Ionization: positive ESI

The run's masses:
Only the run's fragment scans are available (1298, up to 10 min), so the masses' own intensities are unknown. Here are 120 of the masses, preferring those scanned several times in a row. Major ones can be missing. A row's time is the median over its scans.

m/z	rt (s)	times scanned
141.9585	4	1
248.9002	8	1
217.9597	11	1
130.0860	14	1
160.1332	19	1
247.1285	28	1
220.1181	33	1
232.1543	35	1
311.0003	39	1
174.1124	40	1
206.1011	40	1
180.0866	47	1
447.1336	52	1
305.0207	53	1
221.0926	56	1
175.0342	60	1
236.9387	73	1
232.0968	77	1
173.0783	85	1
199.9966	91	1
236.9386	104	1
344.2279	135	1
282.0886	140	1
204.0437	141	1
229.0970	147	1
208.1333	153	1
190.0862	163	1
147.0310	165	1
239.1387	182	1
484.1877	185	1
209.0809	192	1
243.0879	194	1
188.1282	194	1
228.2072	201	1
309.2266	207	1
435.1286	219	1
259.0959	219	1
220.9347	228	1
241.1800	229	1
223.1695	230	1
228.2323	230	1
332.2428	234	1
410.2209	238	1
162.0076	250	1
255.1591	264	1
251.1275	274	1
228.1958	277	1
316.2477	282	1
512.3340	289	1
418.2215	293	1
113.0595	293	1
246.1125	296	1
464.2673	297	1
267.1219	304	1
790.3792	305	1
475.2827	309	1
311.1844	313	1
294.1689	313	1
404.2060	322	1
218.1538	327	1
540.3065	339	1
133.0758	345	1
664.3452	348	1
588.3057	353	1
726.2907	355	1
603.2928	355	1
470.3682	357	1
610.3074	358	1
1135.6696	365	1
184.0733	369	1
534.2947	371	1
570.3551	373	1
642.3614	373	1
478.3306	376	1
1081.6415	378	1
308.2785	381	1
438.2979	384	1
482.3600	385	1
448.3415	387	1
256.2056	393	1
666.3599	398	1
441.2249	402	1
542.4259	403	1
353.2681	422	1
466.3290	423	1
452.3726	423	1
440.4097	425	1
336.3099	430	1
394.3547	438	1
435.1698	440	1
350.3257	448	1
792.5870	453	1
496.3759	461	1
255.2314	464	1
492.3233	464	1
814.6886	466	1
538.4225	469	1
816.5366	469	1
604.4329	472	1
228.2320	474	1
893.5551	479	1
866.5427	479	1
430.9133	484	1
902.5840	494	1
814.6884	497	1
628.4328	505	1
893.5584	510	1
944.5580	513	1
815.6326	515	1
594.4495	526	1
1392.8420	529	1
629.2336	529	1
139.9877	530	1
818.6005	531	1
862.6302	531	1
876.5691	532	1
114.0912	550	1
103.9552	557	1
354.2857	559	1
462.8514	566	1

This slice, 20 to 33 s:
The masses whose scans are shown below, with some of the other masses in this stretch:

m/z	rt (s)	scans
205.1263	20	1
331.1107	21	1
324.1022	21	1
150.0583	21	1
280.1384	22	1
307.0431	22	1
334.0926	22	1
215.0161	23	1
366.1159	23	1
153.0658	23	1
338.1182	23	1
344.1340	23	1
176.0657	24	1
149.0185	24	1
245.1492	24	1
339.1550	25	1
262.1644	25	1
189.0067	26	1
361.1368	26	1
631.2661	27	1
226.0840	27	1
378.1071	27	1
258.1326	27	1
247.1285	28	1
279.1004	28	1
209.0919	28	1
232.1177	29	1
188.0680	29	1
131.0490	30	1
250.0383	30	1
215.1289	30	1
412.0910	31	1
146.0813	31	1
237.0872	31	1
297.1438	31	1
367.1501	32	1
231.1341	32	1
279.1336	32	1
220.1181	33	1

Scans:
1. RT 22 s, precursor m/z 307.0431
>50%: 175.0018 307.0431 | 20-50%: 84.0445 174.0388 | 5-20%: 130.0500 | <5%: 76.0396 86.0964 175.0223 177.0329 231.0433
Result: Neutral losses: C5H8O4 to 175.0018. Low-mass fragments fit 130.0500 C5H8NO3+, 84.0445 C4H6NO+, 76.0396 C2H6NO2+. Formula candidates: C8H12N4O7P+, score 0.10.

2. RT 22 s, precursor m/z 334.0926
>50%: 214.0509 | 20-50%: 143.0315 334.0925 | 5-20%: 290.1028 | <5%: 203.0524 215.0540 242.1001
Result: Ion C11H21NNaO7S+, likely [M+Na]+ of C11H21NO7S; structure open. Estimated probability 0.94.
Assigned peaks: 143.0315: C4H8NaO4+ (loss of C7H13NO3S); 203.0524: C6H12NaO6+ (loss of C5H9NOS); 214.0509: C7H13NNaO3S+ (loss of C4H8O4); 290.1028: C10H21NNaO5S+ (loss of CO2); 334.0925: C11H21NNaO7S+ precursor
Ranked candidates for C11H21NO7S [M+Na]+: 12% CSCCC(NC(C=O)C(O)C(O)C(O)CO)C(=O)O (in silico); 88% other

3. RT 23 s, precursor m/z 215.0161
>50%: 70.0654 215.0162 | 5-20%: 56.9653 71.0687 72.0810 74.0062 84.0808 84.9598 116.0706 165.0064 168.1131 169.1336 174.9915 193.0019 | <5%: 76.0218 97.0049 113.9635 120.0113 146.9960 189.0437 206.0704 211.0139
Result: Unassigned.

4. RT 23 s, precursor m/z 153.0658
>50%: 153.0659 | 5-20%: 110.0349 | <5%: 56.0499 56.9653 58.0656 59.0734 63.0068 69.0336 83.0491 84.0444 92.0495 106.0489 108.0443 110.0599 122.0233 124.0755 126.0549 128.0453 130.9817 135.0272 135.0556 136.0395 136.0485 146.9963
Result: The ion is C7H9N2O2+.

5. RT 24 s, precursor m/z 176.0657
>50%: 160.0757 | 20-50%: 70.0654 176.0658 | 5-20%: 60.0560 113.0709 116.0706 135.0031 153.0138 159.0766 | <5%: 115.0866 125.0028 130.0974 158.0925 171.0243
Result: Ion formula probably C5H10N3O4+. This spectrum alone may not be enough to confirm it. Some main peaks are unassigned, so the spectrum may be mixed.

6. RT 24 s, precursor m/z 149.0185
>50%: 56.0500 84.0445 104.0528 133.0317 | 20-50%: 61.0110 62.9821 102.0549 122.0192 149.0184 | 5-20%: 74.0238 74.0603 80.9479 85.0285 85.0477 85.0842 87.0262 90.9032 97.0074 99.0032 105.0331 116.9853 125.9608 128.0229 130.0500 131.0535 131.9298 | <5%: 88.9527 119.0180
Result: Low-mass fragments fit 74.0238 C2H4NO2+.

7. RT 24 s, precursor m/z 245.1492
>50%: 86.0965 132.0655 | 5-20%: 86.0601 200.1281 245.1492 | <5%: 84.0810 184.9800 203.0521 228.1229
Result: [M+H]+ of C11H20N2O4; a weak lead is CC(C)CC(N)C(=O)N1CC(O)CC1C(=O)O or something close to it. Estimated probability 0.69.
Assigned peaks: 86.0601: C4H8NO+ (loss of C7H13NO3); 86.0965: C5H12N+ (loss of C6H9NO4); 132.0655: C5H10NO3+ (loss of C6H11NO); 200.1281: C10H18NO3+ (loss of CH3NO); 245.1492: C11H21N2O4+ precursor

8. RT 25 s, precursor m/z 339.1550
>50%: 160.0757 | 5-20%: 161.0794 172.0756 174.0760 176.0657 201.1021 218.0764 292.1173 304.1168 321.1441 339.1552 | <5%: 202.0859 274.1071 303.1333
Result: Ion C16H23N2O6+, likely [M+H]+ of C16H22N2O6; structure open. Estimated probability 0.99.
Assigned peaks: 160.0757: C10H10NO+ (loss of C6H13NO5); 172.0756: C11H10NO+ (loss of C5H13NO5); 174.0760: C7H12NO4+ (loss of C9H11NO2); 201.1021: C12H13N2O+ (loss of C4H10O5); 292.1173: C15H18NO5+ (loss of CH5NO); 304.1168: C16H18NO5+ (loss of H2O + NH3); 321.1441: C16H21N2O5+ (loss of H2O); 339.1552: C16H23N2O6+ precursor
Ranked candidates for C16H22N2O6 [M+H]+: 11% Oc1ccc2[nH]cc(CCNCC3(O)OCC(O)C(O)C3O)c2c1; 4% OCC1OC(O)C(NCCc2c[nH]c3ccc(O)cc23)C(O)C1O (in silico); 4% OCC1OC(NCCc2c[nH]c3ccc(O)cc23)C(O)C(O)C1O (in silico); 81% other

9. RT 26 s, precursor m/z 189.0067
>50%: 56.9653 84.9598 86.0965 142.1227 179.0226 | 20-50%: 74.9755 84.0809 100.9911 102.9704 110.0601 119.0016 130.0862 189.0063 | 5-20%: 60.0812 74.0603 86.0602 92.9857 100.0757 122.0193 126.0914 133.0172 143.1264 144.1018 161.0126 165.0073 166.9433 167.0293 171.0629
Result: Likely calcium adduct ion: CaC5H9O5+. Estimated probability 0.54.

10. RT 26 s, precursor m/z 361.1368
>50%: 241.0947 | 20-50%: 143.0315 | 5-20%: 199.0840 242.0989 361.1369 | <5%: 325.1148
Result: Elutes with scan 8, and the two masses fit one molecule, C16H22N2O6, as [M+H]+ there and [M+Na]+ here. So this ion is probably C16H22N2NaO6+.
Assigned peaks: 143.0315: C4H8NaO4+; 199.0840: C10H12N2NaO+ (loss of C6H10O5); 241.0947: C12H14N2NaO2+ (loss of C4H8O4); 361.1369: C16H22N2NaO6+ precursor
Ranked candidates for C16H22N2O6 [M+Na]+: 14% O=CC(NCCc1c[nH]c2ccc(O)cc12)C(O)C(O)C(O)CO (in silico); 3% OCC1OC(NCCc2c[nH]c3ccc(O)cc23)C(O)C(O)C1O (in silico); 83% other

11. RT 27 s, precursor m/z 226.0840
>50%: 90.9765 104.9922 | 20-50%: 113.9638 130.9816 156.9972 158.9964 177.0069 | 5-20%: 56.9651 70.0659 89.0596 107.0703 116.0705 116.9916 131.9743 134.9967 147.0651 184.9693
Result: Ion formula probably C9H17KNO3+. Another ion of the same compound would help confirm this. Some main peaks are unassigned, so the spectrum may be mixed.

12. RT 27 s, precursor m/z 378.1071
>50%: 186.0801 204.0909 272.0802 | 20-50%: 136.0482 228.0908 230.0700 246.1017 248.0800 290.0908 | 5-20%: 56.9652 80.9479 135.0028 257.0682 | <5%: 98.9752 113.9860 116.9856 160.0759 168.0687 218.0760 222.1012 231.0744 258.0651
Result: Unassigned.

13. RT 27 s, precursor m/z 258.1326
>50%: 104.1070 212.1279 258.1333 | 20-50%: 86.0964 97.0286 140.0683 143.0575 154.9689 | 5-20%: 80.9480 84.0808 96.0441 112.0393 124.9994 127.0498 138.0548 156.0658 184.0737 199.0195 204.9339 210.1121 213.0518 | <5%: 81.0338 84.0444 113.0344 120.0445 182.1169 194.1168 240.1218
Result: Neutral losses: CH2O2 to 212.1279. Low-mass fragments fit 156.0658 C7H10NO3+, 138.0548 C7H8NO2+, 112.0393 C5H6NO2+, 104.1070 C5H14NO+, 97.0286 C5H5O2+, 86.0964 C5H12N+, 84.0808 C5H10N+.

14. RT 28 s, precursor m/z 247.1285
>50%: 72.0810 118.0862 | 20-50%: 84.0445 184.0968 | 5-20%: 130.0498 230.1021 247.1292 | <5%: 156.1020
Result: The ion is C10H19N2O5+. Possibly formed in the source. Estimated probability 1.00.
Assigned peaks: 72.0810: C4H10N+ (loss of C6H9NO5); 84.0445: C4H6NO+ (loss of C6H13NO4); 118.0862: C5H12NO2+ (loss of C5H7NO3); 130.0498: C5H8NO3+ (loss of C5H11NO2); 156.1020: C8H14NO2+ (loss of C2H5NO3); 184.0968: C9H14NO3+ (loss of CH5NO2); 230.1021: C10H16NO5+ (loss of NH3); 247.1292: C10H19N2O5+ precursor

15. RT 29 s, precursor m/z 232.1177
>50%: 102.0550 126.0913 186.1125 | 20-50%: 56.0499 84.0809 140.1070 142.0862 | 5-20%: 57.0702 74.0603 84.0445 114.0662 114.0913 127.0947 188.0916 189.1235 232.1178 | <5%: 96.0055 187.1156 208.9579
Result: Ion C10H18NO5+, likely [M+H]+ of C10H17NO5; structure open. Estimated probability 0.95.
Assigned peaks: 56.0499: C3H6N+ (loss of C7H12O5); 57.0702: C4H9+ (loss of C6H9NO5); 74.0603: C3H8NO+ (loss of C7H10O4); 84.0445: C4H6NO+ (loss of C6H12O4); 84.0809: C5H10N+ (loss of C5H8O5); 102.0550: C4H8NO2+ (loss of C6H10O3); 114.0913: C6H12NO+ (loss of C4H6O4); 126.0913: C7H12NO+ (loss of C3H6O4); 140.1070: C8H14NO+ (loss of C2H4O4); 142.0862: C7H12NO2+ (loss of C3H6O3); 186.1125: C9H16NO3+ (loss of CH2O2); 188.0916: C8H14NO4+ (loss of C2H4O); 232.1178: C10H18NO5+ precursor

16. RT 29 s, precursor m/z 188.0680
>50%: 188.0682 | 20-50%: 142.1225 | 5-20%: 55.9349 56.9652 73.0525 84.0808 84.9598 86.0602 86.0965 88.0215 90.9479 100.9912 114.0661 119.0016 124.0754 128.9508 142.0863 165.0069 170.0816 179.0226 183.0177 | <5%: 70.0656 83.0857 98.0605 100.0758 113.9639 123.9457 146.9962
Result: The ion is C9H11NNaO2+. Another ion of the same compound would help confirm this. Some main peaks are unassigned, so the spectrum may be mixed.

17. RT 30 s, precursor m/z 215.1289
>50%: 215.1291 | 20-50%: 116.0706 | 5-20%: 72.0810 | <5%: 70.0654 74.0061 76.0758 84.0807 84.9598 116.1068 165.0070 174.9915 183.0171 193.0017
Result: Low-mass fragments fit 76.0758 C3H10NO+, 72.0810 C4H10N+, 70.0654 C4H8N+.

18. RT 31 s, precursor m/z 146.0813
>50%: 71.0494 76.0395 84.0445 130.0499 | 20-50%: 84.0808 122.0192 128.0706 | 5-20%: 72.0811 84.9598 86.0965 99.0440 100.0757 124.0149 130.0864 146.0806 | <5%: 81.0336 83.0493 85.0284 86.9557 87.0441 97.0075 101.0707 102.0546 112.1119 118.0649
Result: Ion C6H12NO3+, likely [M+H]+ of C6H11NO3; structure open. Estimated probability 0.99.
Assigned peaks: 71.0494: C4H7O+ (loss of C2H5NO2); 72.0811: C4H10N+ (loss of C2H2O3); 76.0395: C2H6NO2+ (loss of C4H6O); 81.0336: C5H5O+; 84.0445: C4H6NO+ (loss of C2H6O2); 84.0808: C5H10N+ (loss of CH2O3); 85.0284: C4H5O2+ (loss of C2H7NO); 87.0441: C4H7O2+ (loss of C2H5NO); 99.0440: C5H7O2+ (loss of CH5NO); 100.0757: C5H10NO+ (loss of CH2O2); 128.0706: C6H10NO2+ (loss of H2O); 130.0499: C5H8NO3+ (loss of CH4); 146.0806: C6H12NO3+ precursor

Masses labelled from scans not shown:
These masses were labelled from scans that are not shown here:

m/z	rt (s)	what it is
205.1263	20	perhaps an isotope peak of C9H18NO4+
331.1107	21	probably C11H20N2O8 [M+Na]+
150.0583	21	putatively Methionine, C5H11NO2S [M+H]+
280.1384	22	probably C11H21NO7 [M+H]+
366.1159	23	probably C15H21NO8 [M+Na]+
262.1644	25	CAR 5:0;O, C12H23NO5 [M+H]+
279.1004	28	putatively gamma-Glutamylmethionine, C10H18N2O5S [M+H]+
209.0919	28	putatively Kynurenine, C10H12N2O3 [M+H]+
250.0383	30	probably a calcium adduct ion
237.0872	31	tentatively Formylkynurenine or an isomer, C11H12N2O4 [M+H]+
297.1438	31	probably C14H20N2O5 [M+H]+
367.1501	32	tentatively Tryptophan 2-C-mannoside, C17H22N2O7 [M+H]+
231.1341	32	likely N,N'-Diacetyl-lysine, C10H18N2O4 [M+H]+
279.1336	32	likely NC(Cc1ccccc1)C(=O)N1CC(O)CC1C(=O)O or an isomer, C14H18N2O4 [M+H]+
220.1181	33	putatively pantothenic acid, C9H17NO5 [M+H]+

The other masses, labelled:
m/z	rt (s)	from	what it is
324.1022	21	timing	probably [M+2Na-H]+ of the molecule that gives 280.1384 (C11H21NO7)
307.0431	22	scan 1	no label
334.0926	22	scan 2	probably C11H21NO7S [M+Na]+
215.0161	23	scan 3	no label
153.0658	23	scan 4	probably C7H9N2O2+
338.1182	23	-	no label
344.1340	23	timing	probably [M+H]+ of the molecule that gives 366.1159 (C15H21NO8)
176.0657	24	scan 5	tentatively C5H10N3O4+ (the spectrum may be mixed)
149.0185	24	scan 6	no label
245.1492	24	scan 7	tentatively CC(C)CC(N)C(=O)N1CC(O)CC1C(=O)O or an isomer, C11H20N2O4 [M+H]+
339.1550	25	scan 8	probably C16H22N2O6 [M+H]+
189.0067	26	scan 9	probably a calcium adduct ion
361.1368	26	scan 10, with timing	probably [M+Na]+ of the molecule that gives 339.1550 (C16H22N2O6)
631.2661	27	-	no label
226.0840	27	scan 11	tentatively C9H17KNO3+ (the spectrum may be mixed)
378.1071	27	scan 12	no label
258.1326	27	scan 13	no label
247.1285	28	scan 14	C10H19N2O5+
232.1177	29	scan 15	probably C10H17NO5 [M+H]+
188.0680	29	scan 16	probably C9H11NNaO2+ (the spectrum may be mixed)
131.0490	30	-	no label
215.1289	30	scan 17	no label
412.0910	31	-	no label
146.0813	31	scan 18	probably C6H11NO3 [M+H]+

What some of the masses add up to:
- At 22 s, 2 masses probably come from one molecule, C11H21NO7: 280.1384 [M+H]+ and 324.1022 [M+2Na-H]+.
- At 23 s, 2 masses probably come from one molecule, C15H21NO8: 366.1159 [M+Na]+ and 344.1340 [M+H]+.
- At 25 s, 2 masses probably come from one molecule, C16H22N2O6: 339.1550 [M+H]+ and 361.1368 [M+Na]+.